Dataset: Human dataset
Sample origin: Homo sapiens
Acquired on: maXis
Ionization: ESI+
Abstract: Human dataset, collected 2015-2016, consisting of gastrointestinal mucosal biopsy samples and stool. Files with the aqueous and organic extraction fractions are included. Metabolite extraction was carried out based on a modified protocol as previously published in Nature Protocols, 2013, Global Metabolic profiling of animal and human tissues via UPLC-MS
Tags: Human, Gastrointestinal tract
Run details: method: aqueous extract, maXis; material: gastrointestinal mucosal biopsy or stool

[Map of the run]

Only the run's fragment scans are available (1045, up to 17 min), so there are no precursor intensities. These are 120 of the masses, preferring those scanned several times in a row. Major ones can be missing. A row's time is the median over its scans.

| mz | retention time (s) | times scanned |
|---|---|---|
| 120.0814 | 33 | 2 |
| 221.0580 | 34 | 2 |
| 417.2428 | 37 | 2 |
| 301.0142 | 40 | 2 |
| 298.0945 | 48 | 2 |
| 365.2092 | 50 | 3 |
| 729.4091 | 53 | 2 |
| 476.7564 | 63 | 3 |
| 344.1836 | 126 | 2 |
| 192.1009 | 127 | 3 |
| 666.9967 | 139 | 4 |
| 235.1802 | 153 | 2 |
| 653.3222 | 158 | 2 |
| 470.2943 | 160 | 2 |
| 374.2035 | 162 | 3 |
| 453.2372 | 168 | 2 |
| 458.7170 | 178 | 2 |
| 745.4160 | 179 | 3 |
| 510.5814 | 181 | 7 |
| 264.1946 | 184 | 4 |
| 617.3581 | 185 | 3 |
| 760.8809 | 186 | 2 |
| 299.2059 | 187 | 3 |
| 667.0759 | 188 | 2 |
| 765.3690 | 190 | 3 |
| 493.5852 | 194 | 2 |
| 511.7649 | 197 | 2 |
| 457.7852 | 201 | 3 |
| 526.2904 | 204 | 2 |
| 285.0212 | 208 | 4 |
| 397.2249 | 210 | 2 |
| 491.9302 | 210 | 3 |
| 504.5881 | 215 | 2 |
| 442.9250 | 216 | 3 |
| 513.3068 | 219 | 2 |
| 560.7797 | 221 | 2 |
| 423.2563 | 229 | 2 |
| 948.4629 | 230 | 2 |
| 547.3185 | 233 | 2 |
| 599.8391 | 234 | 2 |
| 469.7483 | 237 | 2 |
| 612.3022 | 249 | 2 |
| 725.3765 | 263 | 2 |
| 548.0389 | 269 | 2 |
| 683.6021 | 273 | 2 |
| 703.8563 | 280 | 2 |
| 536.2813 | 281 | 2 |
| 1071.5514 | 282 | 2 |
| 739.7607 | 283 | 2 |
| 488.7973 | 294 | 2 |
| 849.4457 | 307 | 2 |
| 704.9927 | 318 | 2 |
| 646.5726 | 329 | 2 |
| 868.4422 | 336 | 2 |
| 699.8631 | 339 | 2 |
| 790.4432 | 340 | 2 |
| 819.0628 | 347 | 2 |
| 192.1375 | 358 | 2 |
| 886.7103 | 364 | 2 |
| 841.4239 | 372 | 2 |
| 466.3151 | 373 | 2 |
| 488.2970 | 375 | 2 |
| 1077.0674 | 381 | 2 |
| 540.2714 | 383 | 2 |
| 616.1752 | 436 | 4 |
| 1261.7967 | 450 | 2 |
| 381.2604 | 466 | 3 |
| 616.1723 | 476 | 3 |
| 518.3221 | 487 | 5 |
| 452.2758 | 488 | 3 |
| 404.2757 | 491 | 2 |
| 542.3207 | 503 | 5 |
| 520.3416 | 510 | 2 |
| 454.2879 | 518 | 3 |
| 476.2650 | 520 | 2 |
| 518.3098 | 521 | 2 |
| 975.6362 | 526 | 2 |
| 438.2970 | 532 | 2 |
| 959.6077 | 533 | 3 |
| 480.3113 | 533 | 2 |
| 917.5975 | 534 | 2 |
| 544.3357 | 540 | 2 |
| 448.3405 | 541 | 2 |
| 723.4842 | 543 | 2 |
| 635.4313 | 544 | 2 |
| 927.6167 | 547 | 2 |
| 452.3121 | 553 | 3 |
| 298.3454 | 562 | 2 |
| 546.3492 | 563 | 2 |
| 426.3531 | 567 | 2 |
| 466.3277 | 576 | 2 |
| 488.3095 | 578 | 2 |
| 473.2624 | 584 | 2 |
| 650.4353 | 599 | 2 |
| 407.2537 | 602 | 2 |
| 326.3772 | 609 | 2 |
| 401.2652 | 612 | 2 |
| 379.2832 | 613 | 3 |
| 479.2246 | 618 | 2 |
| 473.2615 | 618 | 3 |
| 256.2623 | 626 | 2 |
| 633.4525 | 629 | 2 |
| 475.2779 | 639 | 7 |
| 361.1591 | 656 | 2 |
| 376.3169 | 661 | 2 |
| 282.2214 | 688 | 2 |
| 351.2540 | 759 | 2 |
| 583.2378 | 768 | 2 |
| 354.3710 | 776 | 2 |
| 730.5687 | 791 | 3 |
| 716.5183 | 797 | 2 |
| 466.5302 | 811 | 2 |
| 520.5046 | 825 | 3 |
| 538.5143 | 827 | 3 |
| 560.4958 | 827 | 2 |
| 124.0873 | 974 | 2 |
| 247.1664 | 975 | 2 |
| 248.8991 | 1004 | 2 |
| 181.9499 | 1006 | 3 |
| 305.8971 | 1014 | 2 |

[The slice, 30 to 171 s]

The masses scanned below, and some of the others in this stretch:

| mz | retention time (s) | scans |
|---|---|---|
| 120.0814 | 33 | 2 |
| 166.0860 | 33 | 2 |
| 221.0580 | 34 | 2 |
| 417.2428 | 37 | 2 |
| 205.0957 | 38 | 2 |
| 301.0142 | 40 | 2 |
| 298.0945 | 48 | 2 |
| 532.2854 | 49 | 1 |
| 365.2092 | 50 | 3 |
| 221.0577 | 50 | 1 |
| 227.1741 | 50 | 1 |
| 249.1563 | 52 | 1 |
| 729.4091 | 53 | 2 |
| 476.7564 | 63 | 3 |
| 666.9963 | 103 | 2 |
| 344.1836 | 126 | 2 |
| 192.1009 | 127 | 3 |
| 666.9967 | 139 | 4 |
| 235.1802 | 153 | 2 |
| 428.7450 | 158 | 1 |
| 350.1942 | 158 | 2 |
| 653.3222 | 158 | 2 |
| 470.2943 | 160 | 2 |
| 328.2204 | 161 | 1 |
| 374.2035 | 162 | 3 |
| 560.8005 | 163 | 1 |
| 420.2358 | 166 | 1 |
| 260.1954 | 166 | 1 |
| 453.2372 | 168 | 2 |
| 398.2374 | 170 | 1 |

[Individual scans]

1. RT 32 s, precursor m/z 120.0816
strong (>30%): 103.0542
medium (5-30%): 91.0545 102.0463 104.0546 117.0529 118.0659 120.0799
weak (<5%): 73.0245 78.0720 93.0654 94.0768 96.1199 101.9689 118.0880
Ion formula C8H10N+; adduct and structure open. (p = 0.92).
Assigned peaks:
- 91.0545 C7H7+
- 103.0542 C8H7+

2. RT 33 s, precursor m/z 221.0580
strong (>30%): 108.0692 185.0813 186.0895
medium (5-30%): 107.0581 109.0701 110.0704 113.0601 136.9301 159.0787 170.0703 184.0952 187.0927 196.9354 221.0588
Best ion formula, uncertain: C10H10ClN4+. (p = 0.62).
Assigned peaks:
- 110.0704 C5H8N3+
- 170.0703 C10H8N3+
- 185.0813 C10H9N4+
- 221.0588 C10H10ClN4+ precursor

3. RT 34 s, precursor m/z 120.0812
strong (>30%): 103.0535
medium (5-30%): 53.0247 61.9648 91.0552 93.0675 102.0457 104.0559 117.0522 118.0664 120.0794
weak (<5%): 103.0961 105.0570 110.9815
Ion formula C8H10N+; adduct and structure open. (p = 1.00).
Assigned peaks:
- 91.0552 C7H7+
- 103.0535 C8H7+

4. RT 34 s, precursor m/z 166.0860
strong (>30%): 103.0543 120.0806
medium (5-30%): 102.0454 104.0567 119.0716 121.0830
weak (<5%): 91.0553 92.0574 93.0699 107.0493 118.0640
Tentatively Phenylalanine, NC(Cc1ccccc1)C(=O)O (C9H11NO2, [M+H]+). (p = 0.67).
Structure candidates for C9H11NO2 [M+H]+, most likely first:
- 67% Phenylalanine, NC(Cc1ccccc1)C(=O)O
- 33% something else
Assigned peaks:
- 103.0543 C8H7+
- 118.0640 C8H8N+

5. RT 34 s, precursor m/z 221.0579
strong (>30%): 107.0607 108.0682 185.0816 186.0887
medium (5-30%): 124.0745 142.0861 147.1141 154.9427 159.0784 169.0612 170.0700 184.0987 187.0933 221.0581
Best ion formula, uncertain: C10H10ClN4+. (p = 0.54).
Assigned peaks:
- 107.0607 C6H7N2+
- 170.0700 C10H8N3+
- 185.0816 C10H9N4+
- 221.0581 C10H10ClN4+ precursor

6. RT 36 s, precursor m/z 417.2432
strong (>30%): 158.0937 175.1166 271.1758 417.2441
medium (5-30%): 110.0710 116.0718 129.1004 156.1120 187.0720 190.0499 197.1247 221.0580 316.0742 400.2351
Likely formula C17H32N6O6 ([M+H]+, ion C17H33N6O6+). (p = 0.87). Likely class: Polypeptides. A better scan would help confirm this.
Assigned peaks:
- 110.0710 C5H8N3+
- 116.0718 C5H10NO2+
- 156.1120 C7H14N3O+
- 175.1166 C6H15N4O2+
- 190.0499 C10H8NO3+
- 197.1247 C5H17N4O4+
- 271.1758 C12H23N4O3+
- 417.2441 C17H33N6O6+ precursor

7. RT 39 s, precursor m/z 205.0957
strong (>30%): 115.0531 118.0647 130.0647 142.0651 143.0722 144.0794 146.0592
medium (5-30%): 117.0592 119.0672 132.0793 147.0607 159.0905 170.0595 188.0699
Level 2: Tryptophan | C11H12N2O2 | [M+H]+ | NC(Cc1c[nH]c2ccccc12)C(=O)O.
Assigned peaks:
- 115.0531 C9H7+
- 118.0647 C8H8N+ from *c1c[nH]c2ccccc12
- 130.0647 C9H8N+ indolylmethyl (quinolinium)
- 132.0793 C9H10N+ from *Cc1c[nH]c2ccccc12
- 142.0651 C10H8N+
- 144.0794 C10H10N+
- 146.0592 C9H8NO+
- 159.0905 C10H11N2+ tryptophan immonium
- 170.0595 C11H8NO+
- 188.0699 C11H10NO2+

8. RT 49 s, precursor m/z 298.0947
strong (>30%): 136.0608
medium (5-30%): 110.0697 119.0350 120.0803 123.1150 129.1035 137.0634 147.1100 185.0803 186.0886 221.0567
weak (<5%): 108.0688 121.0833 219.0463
Best ion formula, uncertain: C11H16N5O3S+. A better scan would help confirm this. (p = 0.70).
Assigned peaks:
- 110.0697 C5H8N3+
- 119.0350 C5H3N4+
- 136.0608 C5H6N5+
- 185.0803 C10H9N4+
- 186.0886 C7H12N3O3+

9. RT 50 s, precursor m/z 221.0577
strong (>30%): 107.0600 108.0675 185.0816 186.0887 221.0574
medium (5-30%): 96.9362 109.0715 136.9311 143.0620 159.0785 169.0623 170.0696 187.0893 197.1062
Likely formula C10H9ClN4 ([M+H]+, ion C10H10ClN4+). (p = 0.92).
Structure candidates for C10H9ClN4 [M+H]+, most likely first:
- 28% 4-N-(6-chloropyridazin-3-yl)benzene-1,4-diamine, Nc1ccc(Nc2ccc(Cl)nn2)cc1
- 4% 4-N-(5-chloropyrimidin-2-yl)benzene-1,4-diamine, Nc1ccc(Nc2ncc(Cl)cn2)cc1
- 3% Nc1ccc(Nc2nccc(Cl)n2)cc1 (in silico)
- 65% something else
Assigned peaks:
- 107.0600 C6H7N2+
- 170.0696 C10H8N3+
- 185.0816 C10H9N4+
- 221.0574 C10H10ClN4+ precursor

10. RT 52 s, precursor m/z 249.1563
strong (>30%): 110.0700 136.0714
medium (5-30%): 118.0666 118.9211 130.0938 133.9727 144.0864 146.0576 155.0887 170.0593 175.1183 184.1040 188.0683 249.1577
Ion formula C12H22N2NaO2+; adduct and structure open. Another ion of the same compound would help confirm this. (p = 0.96).
Assigned peaks:
- 118.0666 C8H8N+
- 136.0714 C6H11NNaO+
- 146.0576 C7H9NNaO+
- 175.1183 C9H16N2Na+
- 249.1577 C12H22N2NaO2+ precursor

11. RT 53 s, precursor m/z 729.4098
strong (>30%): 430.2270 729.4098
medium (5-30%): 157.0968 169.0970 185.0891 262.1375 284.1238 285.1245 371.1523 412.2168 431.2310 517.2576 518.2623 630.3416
Likely formula C32H56N8O11 ([M+H]+, ion C32H57N8O11+). (p = 0.75).
Assigned peaks:
- 157.0968 C7H13N2O2+
- 169.0970 C8H13N2O2+
- 630.3416 C27H48N7O10+
- 729.4098 C32H57N8O11+ precursor

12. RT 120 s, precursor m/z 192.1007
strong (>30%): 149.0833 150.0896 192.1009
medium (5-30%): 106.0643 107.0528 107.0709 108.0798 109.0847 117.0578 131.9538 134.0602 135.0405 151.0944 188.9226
Ion formula C11H14NO2+; adduct and structure open. (p = 1.00). Likely class: Pyridines and derivatives.
Assigned peaks:
- 106.0643 C7H8N+
- 108.0798 C7H10N+
- 134.0602 C8H8NO+
- 150.0896 C9H12NO+
- 192.1009 C11H14NO2+ precursor

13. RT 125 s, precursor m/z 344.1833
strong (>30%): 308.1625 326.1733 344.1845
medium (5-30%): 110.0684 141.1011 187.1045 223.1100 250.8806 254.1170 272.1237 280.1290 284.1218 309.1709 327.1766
Ion formula C20H26NO4+; adduct and structure open. (p = 0.94).
Assigned peaks:
- 223.1100 C16H15O+
- 254.1170 C16H16NO2+
- 308.1625 C20H22NO2+
- 326.1733 C20H24NO3+
- 344.1845 C20H26NO4+ precursor

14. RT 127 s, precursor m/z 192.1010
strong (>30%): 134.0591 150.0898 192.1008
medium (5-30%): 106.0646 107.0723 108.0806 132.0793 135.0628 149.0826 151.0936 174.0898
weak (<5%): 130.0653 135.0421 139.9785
Ion formula C11H14NO2+; adduct and structure open. (p = 1.00). Likely class: Pyridines and derivatives.
Assigned peaks:
- 106.0646 C7H8N+
- 108.0806 C7H10N+
- 130.0653 C9H8N+
- 132.0793 C9H10N+
- 134.0591 C8H8NO+
- 135.0421 C8H7O2+
- 150.0898 C9H12NO+
- 174.0898 C11H12NO+
- 192.1008 C11H14NO2+ precursor

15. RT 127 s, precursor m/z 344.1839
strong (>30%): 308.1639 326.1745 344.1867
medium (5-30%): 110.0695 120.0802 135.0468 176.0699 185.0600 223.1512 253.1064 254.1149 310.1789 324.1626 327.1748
Best ion formula, uncertain: C20H26NO4+. (p = 0.80).
Assigned peaks:
- 176.0699 C10H10NO2+
- 185.0600 C12H9O2+
- 254.1149 C16H16NO2+
- 308.1639 C20H22NO2+
- 326.1745 C20H24NO3+
- 344.1867 C20H26NO4+ precursor

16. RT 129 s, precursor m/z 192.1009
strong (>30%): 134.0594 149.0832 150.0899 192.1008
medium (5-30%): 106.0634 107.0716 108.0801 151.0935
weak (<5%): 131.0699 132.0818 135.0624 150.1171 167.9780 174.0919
Ion formula C11H14NO2+; adduct and structure open. (p = 1.00). Likely class: Pyridines and derivatives.
Assigned peaks:
- 106.0634 C7H8N+
- 108.0801 C7H10N+
- 132.0818 C9H10N+
- 134.0594 C8H8NO+
- 150.0899 C9H12NO+
- 174.0919 C11H12NO+
- 192.1008 C11H14NO2+ precursor

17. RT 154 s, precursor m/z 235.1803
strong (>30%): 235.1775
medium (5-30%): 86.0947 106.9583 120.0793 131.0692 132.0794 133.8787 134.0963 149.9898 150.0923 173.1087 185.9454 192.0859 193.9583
Small ions: 86.0947 C5H12N+. Often a marker: 86.0947 (leucine or isoleucine immonium); isomers are possible.

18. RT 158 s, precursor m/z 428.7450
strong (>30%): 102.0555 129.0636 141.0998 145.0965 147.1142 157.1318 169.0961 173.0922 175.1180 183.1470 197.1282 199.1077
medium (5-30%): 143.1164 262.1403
Small ions: 102.0555 C4H8NO2+.

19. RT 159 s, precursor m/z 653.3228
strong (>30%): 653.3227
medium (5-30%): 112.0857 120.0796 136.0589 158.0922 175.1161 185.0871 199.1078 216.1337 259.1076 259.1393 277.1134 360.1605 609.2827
No confident match or formula.

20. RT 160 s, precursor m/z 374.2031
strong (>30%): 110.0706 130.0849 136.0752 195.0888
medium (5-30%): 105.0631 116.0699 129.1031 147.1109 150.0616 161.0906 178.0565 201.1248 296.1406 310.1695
Small ions: 147.1109 C6H15N2O2+, 116.0699 C5H10NO2+.

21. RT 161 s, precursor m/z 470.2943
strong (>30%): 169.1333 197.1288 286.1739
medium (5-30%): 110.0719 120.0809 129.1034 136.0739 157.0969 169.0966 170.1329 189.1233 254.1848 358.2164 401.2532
Best ion formula, uncertain: C22H40N5O6+. A better scan would help confirm this. (p = 0.75).
Assigned peaks:
- 110.0719 C5H8N3+
- 157.0969 C7H13N2O2+
- 169.0966 C8H13N2O2+
- 169.1333 C9H17N2O+
- 189.1233 C8H17N2O3+
- 197.1288 C10H17N2O2+
- 254.1848 C13H24N3O2+

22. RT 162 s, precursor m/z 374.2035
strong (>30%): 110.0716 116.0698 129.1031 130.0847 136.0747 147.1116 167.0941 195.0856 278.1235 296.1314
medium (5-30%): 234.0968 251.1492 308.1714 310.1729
Small ions: 116.0698 C5H10NO2+.

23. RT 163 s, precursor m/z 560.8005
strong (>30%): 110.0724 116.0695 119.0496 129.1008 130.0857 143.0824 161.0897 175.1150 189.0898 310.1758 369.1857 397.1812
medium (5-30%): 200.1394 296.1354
Small ions: 161.0897 C6H13N2O3+, 116.0695 C5H10NO2+.

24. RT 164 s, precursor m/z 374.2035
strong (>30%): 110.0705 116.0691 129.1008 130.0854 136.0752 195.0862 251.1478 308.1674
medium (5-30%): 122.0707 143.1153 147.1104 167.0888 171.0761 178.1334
Small ions: 116.0691 C5H10NO2+.

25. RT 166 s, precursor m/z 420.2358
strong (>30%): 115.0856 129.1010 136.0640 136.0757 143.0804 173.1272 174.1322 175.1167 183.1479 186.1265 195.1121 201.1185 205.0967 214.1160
Small ions: 115.0856 C5H11N2O+.

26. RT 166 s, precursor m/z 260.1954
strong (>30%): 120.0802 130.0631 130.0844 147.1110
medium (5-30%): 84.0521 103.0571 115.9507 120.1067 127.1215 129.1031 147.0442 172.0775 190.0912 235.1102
Small ions: 147.1110 C6H15N2O2+, 127.1215 C7H15N2+.

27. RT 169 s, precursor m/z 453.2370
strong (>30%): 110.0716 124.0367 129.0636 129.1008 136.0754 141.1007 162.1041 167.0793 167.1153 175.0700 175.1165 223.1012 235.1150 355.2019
Unassigned.

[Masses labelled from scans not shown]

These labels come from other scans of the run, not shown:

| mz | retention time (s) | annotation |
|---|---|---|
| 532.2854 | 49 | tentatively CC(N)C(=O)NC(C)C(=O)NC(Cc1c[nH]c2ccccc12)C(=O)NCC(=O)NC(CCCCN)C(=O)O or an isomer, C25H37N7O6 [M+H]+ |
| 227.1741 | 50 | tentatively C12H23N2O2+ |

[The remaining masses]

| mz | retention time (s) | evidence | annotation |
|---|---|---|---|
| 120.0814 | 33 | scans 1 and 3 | C8H10N+ |
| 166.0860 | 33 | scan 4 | tentatively Phenylalanine, C9H11NO2 [M+H]+ |
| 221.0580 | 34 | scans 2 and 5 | tentatively C10H10ClN4+ |
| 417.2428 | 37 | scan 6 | probably C17H32N6O6 [M+H]+ |
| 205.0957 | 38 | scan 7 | putatively Tryptophan, C11H12N2O2 [M+H]+ |
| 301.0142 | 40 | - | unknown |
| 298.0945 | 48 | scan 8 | tentatively C11H16N5O3S+ |
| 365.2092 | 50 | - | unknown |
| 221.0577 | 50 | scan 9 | probably C10H9ClN4 [M+H]+ |
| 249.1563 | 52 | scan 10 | probably C12H22N2NaO2+ |
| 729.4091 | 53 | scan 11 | probably C32H56N8O11 [M+H]+ |
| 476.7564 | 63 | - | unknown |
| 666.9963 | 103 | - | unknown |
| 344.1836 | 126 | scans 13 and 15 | C20H26NO4+ |
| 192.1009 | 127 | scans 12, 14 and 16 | C11H14NO2+ |
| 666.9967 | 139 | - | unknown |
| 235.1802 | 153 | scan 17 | unknown |
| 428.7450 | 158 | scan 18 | unknown |
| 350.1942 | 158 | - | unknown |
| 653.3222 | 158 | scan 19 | unknown |
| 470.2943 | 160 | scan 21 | tentatively C22H40N5O6+ |
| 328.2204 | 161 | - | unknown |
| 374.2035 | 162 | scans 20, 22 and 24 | unknown |
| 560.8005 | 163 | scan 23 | unknown |
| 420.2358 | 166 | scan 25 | unknown |
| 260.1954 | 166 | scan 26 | unknown |
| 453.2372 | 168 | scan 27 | unknown |
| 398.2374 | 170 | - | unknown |